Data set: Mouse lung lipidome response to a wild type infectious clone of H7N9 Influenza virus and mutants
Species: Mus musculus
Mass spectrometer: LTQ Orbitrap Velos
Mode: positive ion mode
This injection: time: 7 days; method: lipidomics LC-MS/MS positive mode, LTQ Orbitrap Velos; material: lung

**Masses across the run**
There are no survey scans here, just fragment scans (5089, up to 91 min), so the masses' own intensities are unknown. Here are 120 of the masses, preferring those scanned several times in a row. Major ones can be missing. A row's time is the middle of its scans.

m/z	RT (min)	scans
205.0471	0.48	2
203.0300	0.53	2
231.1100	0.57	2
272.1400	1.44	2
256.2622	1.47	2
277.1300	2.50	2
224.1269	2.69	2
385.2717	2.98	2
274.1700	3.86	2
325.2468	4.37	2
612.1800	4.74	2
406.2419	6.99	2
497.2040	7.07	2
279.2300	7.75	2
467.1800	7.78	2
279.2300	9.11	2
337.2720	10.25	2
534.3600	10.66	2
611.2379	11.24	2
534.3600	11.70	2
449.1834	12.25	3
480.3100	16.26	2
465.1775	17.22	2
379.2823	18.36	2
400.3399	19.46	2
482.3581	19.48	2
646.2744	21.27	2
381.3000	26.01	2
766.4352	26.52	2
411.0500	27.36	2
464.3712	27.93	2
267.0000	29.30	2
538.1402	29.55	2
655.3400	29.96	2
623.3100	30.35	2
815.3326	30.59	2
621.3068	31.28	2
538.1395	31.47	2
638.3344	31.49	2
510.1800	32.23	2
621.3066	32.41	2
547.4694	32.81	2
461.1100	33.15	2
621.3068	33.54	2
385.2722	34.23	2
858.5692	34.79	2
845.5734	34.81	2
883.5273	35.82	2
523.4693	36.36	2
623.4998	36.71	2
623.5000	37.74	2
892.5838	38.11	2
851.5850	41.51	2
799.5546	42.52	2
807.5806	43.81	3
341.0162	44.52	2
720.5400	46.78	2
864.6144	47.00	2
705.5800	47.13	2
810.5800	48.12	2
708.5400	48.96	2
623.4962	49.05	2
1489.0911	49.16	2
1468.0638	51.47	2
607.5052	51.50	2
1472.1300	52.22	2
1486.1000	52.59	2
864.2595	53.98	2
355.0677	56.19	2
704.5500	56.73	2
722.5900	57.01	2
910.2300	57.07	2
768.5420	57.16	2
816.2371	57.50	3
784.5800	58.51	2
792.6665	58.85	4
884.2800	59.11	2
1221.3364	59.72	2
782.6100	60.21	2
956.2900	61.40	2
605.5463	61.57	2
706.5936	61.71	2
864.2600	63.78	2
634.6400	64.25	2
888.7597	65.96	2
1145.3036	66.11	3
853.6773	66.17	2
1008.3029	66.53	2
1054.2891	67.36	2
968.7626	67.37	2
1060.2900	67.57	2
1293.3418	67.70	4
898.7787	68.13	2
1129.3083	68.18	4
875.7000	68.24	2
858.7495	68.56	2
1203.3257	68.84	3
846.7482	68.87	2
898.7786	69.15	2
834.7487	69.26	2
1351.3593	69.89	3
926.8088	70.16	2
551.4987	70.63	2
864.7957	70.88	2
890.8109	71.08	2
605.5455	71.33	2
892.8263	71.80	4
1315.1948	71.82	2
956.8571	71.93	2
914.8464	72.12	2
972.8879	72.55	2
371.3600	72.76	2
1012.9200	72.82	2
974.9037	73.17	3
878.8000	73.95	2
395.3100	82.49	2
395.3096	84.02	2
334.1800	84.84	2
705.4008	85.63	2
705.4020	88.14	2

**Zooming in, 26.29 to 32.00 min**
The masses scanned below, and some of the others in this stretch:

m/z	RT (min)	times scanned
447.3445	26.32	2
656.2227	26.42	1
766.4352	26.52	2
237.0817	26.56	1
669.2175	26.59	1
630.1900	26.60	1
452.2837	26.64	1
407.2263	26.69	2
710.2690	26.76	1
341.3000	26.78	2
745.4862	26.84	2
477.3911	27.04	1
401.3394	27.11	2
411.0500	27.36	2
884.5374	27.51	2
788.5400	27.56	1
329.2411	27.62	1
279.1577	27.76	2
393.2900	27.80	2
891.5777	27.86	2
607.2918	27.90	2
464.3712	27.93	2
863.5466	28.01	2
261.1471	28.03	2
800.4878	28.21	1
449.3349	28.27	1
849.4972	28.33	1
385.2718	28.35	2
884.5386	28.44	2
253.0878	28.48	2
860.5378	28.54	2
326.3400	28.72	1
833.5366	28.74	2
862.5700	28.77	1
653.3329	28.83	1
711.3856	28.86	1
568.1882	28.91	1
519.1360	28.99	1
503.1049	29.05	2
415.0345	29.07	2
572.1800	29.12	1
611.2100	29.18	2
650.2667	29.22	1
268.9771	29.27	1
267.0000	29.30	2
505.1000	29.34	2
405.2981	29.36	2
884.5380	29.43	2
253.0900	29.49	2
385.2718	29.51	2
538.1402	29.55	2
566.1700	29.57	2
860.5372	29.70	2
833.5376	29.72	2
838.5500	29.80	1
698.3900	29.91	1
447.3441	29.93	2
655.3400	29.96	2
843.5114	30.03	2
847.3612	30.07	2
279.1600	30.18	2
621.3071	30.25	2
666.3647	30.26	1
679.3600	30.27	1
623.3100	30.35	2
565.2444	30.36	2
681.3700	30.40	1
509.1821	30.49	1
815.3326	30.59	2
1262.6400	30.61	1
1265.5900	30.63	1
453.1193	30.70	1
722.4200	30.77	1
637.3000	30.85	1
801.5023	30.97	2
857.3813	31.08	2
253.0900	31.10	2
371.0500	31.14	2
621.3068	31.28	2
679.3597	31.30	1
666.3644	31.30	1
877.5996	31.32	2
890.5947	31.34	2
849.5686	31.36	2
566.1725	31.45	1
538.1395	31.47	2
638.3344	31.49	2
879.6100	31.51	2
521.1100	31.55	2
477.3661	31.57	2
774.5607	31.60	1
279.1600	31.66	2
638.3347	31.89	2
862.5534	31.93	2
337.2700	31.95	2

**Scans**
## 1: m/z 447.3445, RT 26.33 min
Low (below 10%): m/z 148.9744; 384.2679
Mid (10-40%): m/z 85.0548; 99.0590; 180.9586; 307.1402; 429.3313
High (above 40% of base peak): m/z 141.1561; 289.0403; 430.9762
Tentative composition C28H47O4+. Much of the strong signal is not assigned to this ion.

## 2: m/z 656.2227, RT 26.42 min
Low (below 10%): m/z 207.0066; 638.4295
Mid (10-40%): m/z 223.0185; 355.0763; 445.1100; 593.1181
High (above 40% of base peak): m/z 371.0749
Reads as siloxane background ion. A better scan would help confirm this.

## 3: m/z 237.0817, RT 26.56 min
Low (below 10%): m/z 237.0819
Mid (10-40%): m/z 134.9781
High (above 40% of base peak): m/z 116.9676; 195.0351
Reads as inorganic or metal-containing ion.

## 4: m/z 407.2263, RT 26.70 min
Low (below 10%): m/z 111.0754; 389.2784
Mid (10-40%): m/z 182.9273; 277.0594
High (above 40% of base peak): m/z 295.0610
The ion is C20H39O4S2+. A better scan would help confirm this. Much of the strong signal is not assigned to this ion.

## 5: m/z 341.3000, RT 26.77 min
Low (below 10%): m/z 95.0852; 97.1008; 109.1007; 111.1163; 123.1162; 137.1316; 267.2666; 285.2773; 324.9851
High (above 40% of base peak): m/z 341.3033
Tentative composition C21H41O3+.
Annotated peaks: m/z 95.0852 C7H11+ | m/z 97.1008 C7H13+ | m/z 109.1007 C8H13+ | m/z 111.1163 C8H15+ | m/z 123.1162 C9H15+ | m/z 137.1316 C10H17+ | m/z 267.2666 C18H35O+ (C3H6O2 lost) | m/z 285.2773 C18H37O2+ (C3H4O lost) | m/z 341.3033 precursor

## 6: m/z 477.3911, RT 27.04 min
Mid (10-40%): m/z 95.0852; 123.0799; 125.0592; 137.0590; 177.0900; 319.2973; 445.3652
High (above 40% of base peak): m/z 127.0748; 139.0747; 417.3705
The ion is C30H53O4+.
Annotated peaks: m/z 95.0852 C7H11+ | m/z 123.0799 C8H11O+ | m/z 125.0592 C7H9O2+ | m/z 127.0748 C7H11O2+ | m/z 137.0590 C8H9O2+ | m/z 139.0747 C8H11O2+ | m/z 177.0900 C11H13O2+ | m/z 319.2973 C22H39O+ | m/z 417.3705 C28H49O2+ (C2H4O2 lost) | m/z 445.3652 C29H49O3+ (CH4O lost)

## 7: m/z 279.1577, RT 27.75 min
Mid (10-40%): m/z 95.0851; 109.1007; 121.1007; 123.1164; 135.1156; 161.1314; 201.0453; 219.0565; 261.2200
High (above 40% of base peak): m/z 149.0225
Likely formula C16H22O4 ([M+H]+, ion C16H23O4+). Class: Benzene and substituted derivatives.
Possible structures for C16H22O4 [M+H]+ (probability): Dibutyl phthalate, CCCCOC(=O)c1ccccc1C(=O)OCCCC 0.20 | Diisobutyl phthalate, CC(C)COC(=O)c1ccccc1C(=O)OCC(C)C 0.11 | MEHP, CCCCC(CC)COC(=O)c1ccccc1C(=O)O 0.06 | Octyl hydrogen phthalate, CCCCCCCCOC(=O)c1ccccc1C(=O)O 0.04 | something else 0.59
Annotated peaks: m/z 95.0851 C7H11+ | m/z 109.1007 C8H13+ | m/z 121.1007 C9H13+ | m/z 123.1164 C9H15+ | m/z 135.1156 C10H15+ | m/z 149.0225 C8H5O3+ | m/z 161.1314 C12H17+

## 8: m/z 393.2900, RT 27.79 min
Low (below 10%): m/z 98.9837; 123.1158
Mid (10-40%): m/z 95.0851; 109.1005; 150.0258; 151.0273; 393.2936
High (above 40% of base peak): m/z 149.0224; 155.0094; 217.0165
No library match. No confident formula. Fragments with one fitting formula: 123.1158 C9H15+, 109.1005 C8H13+, 95.0851 C7H11+.

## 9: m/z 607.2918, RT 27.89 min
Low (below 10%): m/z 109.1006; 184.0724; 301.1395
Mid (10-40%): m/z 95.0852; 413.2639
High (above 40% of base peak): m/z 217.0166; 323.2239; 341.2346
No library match. No confident formula. Fragments with one fitting formula: 109.1006 C8H13+, 95.0852 C7H11+.

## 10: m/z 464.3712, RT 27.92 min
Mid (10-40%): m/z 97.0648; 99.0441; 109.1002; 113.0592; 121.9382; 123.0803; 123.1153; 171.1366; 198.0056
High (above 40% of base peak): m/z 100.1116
Tentative composition C28H50NO4+. A better scan would help confirm this.
Annotated peaks: m/z 97.0648 C6H9O+ | m/z 99.0441 C5H7O2+ | m/z 100.1116 C6H14N+ | m/z 109.1002 C8H13+ | m/z 113.0592 C6H9O2+ | m/z 123.0803 C8H11O+ | m/z 123.1153 C9H15+ | m/z 171.1366 C10H19O2+

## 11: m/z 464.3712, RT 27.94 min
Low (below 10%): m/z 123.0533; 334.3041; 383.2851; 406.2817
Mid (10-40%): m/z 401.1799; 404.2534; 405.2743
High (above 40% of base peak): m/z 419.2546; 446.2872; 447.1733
Tentative composition C28H50NO4+. A better scan would help confirm this. Much of the strong signal is not assigned to this ion.

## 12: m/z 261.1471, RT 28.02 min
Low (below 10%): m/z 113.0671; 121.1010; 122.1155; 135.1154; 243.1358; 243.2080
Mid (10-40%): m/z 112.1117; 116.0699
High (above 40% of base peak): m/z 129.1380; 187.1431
Tentative composition C16H21O3+. This spectrum alone may not be enough to confirm it.

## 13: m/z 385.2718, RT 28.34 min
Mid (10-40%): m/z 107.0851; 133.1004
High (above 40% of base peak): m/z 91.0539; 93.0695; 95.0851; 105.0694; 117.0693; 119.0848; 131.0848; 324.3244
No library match. No confident formula. Fragments with one fitting formula: 133.1004 C10H13+, 131.0848 C10H11+, 119.0848 C9H11+, 117.0693 C9H9+, 107.0851 C8H11+, 105.0694 C8H9+, 95.0851 C7H11+, 93.0695 C7H9+, 91.0539 C7H7+.

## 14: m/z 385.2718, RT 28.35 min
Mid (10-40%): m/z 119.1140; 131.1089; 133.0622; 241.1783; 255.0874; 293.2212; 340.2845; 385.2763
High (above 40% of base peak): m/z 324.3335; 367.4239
Tentative composition C25H37O3+. A better scan would help confirm this. Much of the strong signal is not assigned to this ion.

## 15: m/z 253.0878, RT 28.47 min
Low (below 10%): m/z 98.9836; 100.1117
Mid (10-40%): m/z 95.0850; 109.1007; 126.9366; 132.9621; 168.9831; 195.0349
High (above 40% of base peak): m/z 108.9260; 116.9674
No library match. No confident formula. Fragments with one fitting formula: 109.1007 C8H13+, 95.0850 C7H11+.

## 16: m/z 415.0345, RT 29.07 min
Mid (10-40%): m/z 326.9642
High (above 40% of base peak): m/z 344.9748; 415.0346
Reads as inorganic or metal-containing ion.

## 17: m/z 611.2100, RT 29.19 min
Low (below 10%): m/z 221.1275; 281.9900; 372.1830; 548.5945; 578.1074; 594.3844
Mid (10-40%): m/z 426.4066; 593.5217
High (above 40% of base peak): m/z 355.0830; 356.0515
Reads as siloxane background ion. A better scan would help confirm this.

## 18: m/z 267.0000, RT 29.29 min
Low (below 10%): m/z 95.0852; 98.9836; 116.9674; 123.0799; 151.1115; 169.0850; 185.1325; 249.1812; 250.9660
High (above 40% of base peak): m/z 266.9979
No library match. No confident formula.

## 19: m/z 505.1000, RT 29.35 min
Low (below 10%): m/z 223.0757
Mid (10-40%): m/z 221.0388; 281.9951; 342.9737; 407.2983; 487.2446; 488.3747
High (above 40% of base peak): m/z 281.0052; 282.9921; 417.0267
Reads as siloxane background ion. A better scan would help confirm this.

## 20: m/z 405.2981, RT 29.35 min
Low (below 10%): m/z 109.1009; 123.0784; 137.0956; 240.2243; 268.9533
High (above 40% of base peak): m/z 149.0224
Tentative composition C25H41O4+. A better scan would help confirm this.
Annotated peaks: m/z 109.1009 C8H13+ | m/z 137.0956 C9H13O+ | m/z 149.0224 C8H5O3+

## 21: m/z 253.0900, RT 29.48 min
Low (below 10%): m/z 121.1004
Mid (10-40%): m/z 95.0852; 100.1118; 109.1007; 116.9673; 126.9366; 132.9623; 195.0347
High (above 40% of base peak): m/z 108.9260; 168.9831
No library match. No confident formula. Fragments with one fitting formula: 121.1004 C9H13+, 109.1007 C8H13+, 95.0852 C7H11+.

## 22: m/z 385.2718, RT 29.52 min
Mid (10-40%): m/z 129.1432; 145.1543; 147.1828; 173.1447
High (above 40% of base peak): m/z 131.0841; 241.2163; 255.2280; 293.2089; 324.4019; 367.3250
The ion is C25H37O3+. A better scan would help confirm this. Much of the strong signal is not assigned to this ion.

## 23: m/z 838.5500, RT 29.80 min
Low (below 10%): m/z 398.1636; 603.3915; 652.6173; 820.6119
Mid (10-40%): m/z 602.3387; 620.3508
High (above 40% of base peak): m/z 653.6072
Tentative composition C46H79NO10P+. What was isolated is the M+2 isotope of that ion.

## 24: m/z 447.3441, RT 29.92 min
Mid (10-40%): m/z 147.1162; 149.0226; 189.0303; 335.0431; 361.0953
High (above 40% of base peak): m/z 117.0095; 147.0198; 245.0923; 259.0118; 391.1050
Tentative composition C28H47O4+. This ion alone may not settle the call.

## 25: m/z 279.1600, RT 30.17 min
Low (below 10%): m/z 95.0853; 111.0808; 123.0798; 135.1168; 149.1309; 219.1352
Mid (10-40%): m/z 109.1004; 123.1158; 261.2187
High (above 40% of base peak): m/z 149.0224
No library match. Formula candidates: C13H27O4S+, score 0.65. If right, neutral C13H26O4S, [M+H]+. Assuming C13H27O4S+: peaks explained: 149.1309 C11H17+, 135.1168 C10H15+, 123.1158 C9H15+, 123.0798 C8H11O+, 111.0808 C7H11O+, 109.1004 C8H13+, 95.0853 C7H11+.

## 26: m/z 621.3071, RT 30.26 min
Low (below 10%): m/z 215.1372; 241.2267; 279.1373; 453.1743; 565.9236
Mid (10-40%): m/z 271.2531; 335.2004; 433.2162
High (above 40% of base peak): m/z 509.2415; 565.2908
The ion is C33H51O7P2+. A better scan would help confirm this.

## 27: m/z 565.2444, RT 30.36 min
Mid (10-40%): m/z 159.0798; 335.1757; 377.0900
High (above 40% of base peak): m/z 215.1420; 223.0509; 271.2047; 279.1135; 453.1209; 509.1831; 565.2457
Tentative composition C29H43O7P2+.
Annotated peaks: m/z 159.0798 C11H11O+ | m/z 215.1420 C15H19O+ | m/z 223.0509 C11H12O3P+ | m/z 271.2047 C19H27O+ | m/z 279.1135 C15H20O3P+ | m/z 335.1757 C19H28O3P+ | m/z 377.0900 C15H23O7P2+ | m/z 453.1209 C21H27O7P2+ | m/z 509.1831 C25H35O7P2+ (C4H8 lost) | m/z 565.2457 precursor

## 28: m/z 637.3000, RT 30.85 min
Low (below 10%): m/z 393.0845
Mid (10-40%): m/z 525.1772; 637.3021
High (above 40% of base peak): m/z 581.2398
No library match. Formula candidates: C29H49O15+, score 0.38; C33H49O10S+, score 0.08; C27H50NaO15+, score 0.08. Precursor loses C4H8 to 581.2398.

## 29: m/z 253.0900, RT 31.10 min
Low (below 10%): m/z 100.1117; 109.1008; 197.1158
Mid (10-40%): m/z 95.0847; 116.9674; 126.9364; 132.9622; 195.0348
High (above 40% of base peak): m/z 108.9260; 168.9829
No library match. No confident formula. Fragments with one fitting formula: 109.1008 C8H13+, 95.0847 C7H11+.

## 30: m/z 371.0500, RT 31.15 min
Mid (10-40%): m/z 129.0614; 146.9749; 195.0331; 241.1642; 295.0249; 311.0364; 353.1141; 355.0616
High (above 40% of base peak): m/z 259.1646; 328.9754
Reads as metal adduct ion. A better scan would help confirm this.

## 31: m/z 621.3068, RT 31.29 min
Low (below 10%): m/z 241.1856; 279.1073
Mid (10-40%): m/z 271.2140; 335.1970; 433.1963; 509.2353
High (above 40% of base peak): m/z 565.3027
The ion is C33H51O7P2+. A better scan would help confirm this. Much of the strong signal is not assigned to this ion.

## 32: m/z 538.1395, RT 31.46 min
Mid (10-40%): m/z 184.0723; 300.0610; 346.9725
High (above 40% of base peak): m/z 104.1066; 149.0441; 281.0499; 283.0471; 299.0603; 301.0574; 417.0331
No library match. No confident formula. Fragments with one fitting formula: 104.1066 C5H14NO+.

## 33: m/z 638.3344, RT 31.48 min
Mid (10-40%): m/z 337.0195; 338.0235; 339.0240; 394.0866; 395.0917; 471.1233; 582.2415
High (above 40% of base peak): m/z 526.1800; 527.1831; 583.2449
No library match. No confident formula.

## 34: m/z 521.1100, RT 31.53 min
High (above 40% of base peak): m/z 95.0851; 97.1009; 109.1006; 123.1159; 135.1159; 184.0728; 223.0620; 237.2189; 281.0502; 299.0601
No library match. No confident formula. Fragments with one fitting formula: 135.1159 C10H15+, 123.1159 C9H15+, 109.1006 C8H13+, 97.1009 C7H13+, 95.0851 C7H11+.

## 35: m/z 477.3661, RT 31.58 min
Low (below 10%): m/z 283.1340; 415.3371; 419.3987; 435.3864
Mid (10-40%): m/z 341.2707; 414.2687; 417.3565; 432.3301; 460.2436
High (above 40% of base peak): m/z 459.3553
Tentative composition C28H49N2O4+.
Annotated peaks: m/z 341.2707 C23H35NO+• | m/z 417.3565 C27H47NO2+• | m/z 459.3553 C28H47N2O3+ (H2O lost)

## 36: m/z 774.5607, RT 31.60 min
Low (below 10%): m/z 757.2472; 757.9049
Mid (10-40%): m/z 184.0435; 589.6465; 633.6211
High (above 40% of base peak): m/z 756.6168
Tentative composition C42H81NO9P+. Much of the strong signal is not assigned to this ion.

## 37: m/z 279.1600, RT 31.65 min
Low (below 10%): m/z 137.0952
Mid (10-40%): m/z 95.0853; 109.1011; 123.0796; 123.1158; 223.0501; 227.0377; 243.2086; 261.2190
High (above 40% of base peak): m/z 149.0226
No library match. Formula candidates: C13H27O4S+, score 0.66. If right, neutral C13H26O4S, [M+H]+. Assuming C13H27O4S+: assigned product ions: 137.0952 C9H13O+, 123.1158 C9H15+, 123.0796 C8H11O+, 109.1011 C8H13+, 95.0853 C7H11+.

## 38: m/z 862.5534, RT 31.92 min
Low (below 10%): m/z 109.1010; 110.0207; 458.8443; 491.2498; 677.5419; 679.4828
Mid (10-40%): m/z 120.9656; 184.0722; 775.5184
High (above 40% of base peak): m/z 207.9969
Likely formula C46H82NO10P ([M+Na]+, ion C46H82NNaO10P+). Class: Glycerophospholipids. A better scan would help confirm this.
Annotated peaks: m/z 109.1010 C8H13+ | m/z 110.0207 C3H5NNaO2+ | m/z 207.9969 C3H8NNaO6P+ | m/z 491.2498 C25H41NaO6P+ | m/z 775.5184 C43H77NaO8P+ (C3H5NO2 lost)

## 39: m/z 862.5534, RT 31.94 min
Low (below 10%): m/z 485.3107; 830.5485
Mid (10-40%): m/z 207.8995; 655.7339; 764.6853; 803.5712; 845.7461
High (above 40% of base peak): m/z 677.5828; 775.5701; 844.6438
The ion is C46H82NNaO10P+. A better scan would help confirm this.

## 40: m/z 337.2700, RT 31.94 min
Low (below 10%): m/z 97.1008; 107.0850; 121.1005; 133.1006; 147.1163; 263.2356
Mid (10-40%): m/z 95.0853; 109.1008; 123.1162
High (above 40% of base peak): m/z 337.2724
Likely the lipid MG 18:2 (C21H38O4, [M+H-H2O]+).
Annotated peaks: m/z 95.0853 C7H11+ | m/z 97.1008 C7H13+ | m/z 107.0850 C8H11+ | m/z 109.1008 C8H13+ | m/z 121.1005 C9H13+ | m/z 123.1162 C9H15+ | m/z 133.1006 C10H13+ | m/z 147.1163 C11H15+ | m/z 263.2356 C18H31O+ (C3H6O2 lost) | m/z 337.2724 precursor

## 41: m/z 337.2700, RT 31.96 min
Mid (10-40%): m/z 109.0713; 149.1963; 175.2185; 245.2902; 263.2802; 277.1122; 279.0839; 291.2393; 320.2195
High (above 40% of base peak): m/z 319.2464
The ion is C21H37O3+. A better scan would help confirm this. Much of the strong signal is not assigned to this ion.

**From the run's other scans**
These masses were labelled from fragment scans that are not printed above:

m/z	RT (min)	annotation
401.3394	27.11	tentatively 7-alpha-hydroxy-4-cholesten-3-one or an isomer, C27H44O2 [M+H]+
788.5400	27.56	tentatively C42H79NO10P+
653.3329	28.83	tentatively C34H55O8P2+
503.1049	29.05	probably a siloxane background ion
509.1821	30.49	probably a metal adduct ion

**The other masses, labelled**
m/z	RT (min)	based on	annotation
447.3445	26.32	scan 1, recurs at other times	tentatively C28H47O4+ (the spectrum may be mixed) (perhaps background, or a peak's tail)
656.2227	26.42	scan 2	probably a siloxane background ion
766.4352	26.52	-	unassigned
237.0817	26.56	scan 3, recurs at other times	probably an inorganic or metal-containing ion (perhaps background, or a peak's tail)
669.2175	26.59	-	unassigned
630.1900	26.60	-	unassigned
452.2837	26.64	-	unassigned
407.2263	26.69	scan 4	probably C20H39O4S2+ (the spectrum may be mixed)
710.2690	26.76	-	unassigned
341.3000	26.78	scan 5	tentatively C21H41O3+
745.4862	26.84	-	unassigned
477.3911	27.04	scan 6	C30H53O4+
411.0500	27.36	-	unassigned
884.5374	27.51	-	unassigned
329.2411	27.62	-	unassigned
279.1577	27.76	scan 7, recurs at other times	probably C16H22O4 [M+H]+ (perhaps background, or a peak's tail)
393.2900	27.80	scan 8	unassigned
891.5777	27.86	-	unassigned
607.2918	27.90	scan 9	unassigned
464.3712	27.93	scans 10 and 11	tentatively C28H50NO4+
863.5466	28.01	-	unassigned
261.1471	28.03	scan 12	tentatively C16H21O3+
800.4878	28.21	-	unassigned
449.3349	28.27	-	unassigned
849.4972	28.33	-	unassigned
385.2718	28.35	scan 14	tentatively C25H37O3+ (the spectrum may be mixed)
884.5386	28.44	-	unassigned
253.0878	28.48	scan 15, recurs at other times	unassigned (perhaps background, or a peak's tail)
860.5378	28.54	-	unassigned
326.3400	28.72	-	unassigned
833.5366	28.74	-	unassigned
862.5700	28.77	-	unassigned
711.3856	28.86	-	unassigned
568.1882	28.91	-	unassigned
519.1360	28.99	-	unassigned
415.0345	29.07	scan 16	probably an inorganic or metal-containing ion
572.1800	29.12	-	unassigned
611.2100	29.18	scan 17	probably a siloxane background ion
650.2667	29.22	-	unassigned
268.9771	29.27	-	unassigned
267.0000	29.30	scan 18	unassigned
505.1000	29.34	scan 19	probably a siloxane background ion
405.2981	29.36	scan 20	tentatively C25H41O4+
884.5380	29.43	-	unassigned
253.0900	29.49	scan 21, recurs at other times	unassigned (perhaps background, or a peak's tail)
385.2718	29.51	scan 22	probably C25H37O3+ (the spectrum may be mixed)
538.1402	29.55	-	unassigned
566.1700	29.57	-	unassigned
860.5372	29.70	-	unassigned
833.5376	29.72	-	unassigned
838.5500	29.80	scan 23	perhaps an isotope peak of C46H79NO10P+
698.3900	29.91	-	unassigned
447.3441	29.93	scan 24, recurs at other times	tentatively C28H47O4+ (perhaps background, or a peak's tail)
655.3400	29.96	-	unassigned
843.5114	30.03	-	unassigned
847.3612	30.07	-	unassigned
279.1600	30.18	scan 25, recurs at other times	unassigned (perhaps background, or a peak's tail)
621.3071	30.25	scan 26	probably C33H51O7P2+
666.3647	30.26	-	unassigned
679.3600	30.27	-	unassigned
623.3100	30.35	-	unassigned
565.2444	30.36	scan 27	tentatively C29H43O7P2+
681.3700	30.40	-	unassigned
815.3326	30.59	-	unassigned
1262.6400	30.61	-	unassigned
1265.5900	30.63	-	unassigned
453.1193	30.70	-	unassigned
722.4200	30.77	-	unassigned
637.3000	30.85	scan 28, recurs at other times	unassigned (perhaps background, or a peak's tail)
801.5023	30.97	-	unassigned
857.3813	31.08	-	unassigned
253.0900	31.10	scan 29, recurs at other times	unassigned (perhaps background, or a peak's tail)
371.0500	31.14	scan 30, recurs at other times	probably a metal adduct ion (perhaps background, or a peak's tail)
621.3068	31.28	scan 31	probably C33H51O7P2+ (the spectrum may be mixed)
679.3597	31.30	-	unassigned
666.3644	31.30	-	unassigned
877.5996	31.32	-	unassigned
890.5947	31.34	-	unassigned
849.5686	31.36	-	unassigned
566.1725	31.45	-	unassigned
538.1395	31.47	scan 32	unassigned
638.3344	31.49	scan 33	unassigned
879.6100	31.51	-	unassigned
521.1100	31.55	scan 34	unassigned
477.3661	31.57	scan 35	tentatively C28H49N2O4+
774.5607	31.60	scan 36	tentatively C42H81NO9P+ (the spectrum may be mixed)
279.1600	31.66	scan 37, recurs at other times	unassigned (perhaps background, or a peak's tail)
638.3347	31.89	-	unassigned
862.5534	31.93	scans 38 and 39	probably C46H82NO10P [M+Na]+
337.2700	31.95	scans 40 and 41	likely MG 18:2, C21H38O4 [M+H-H2O]+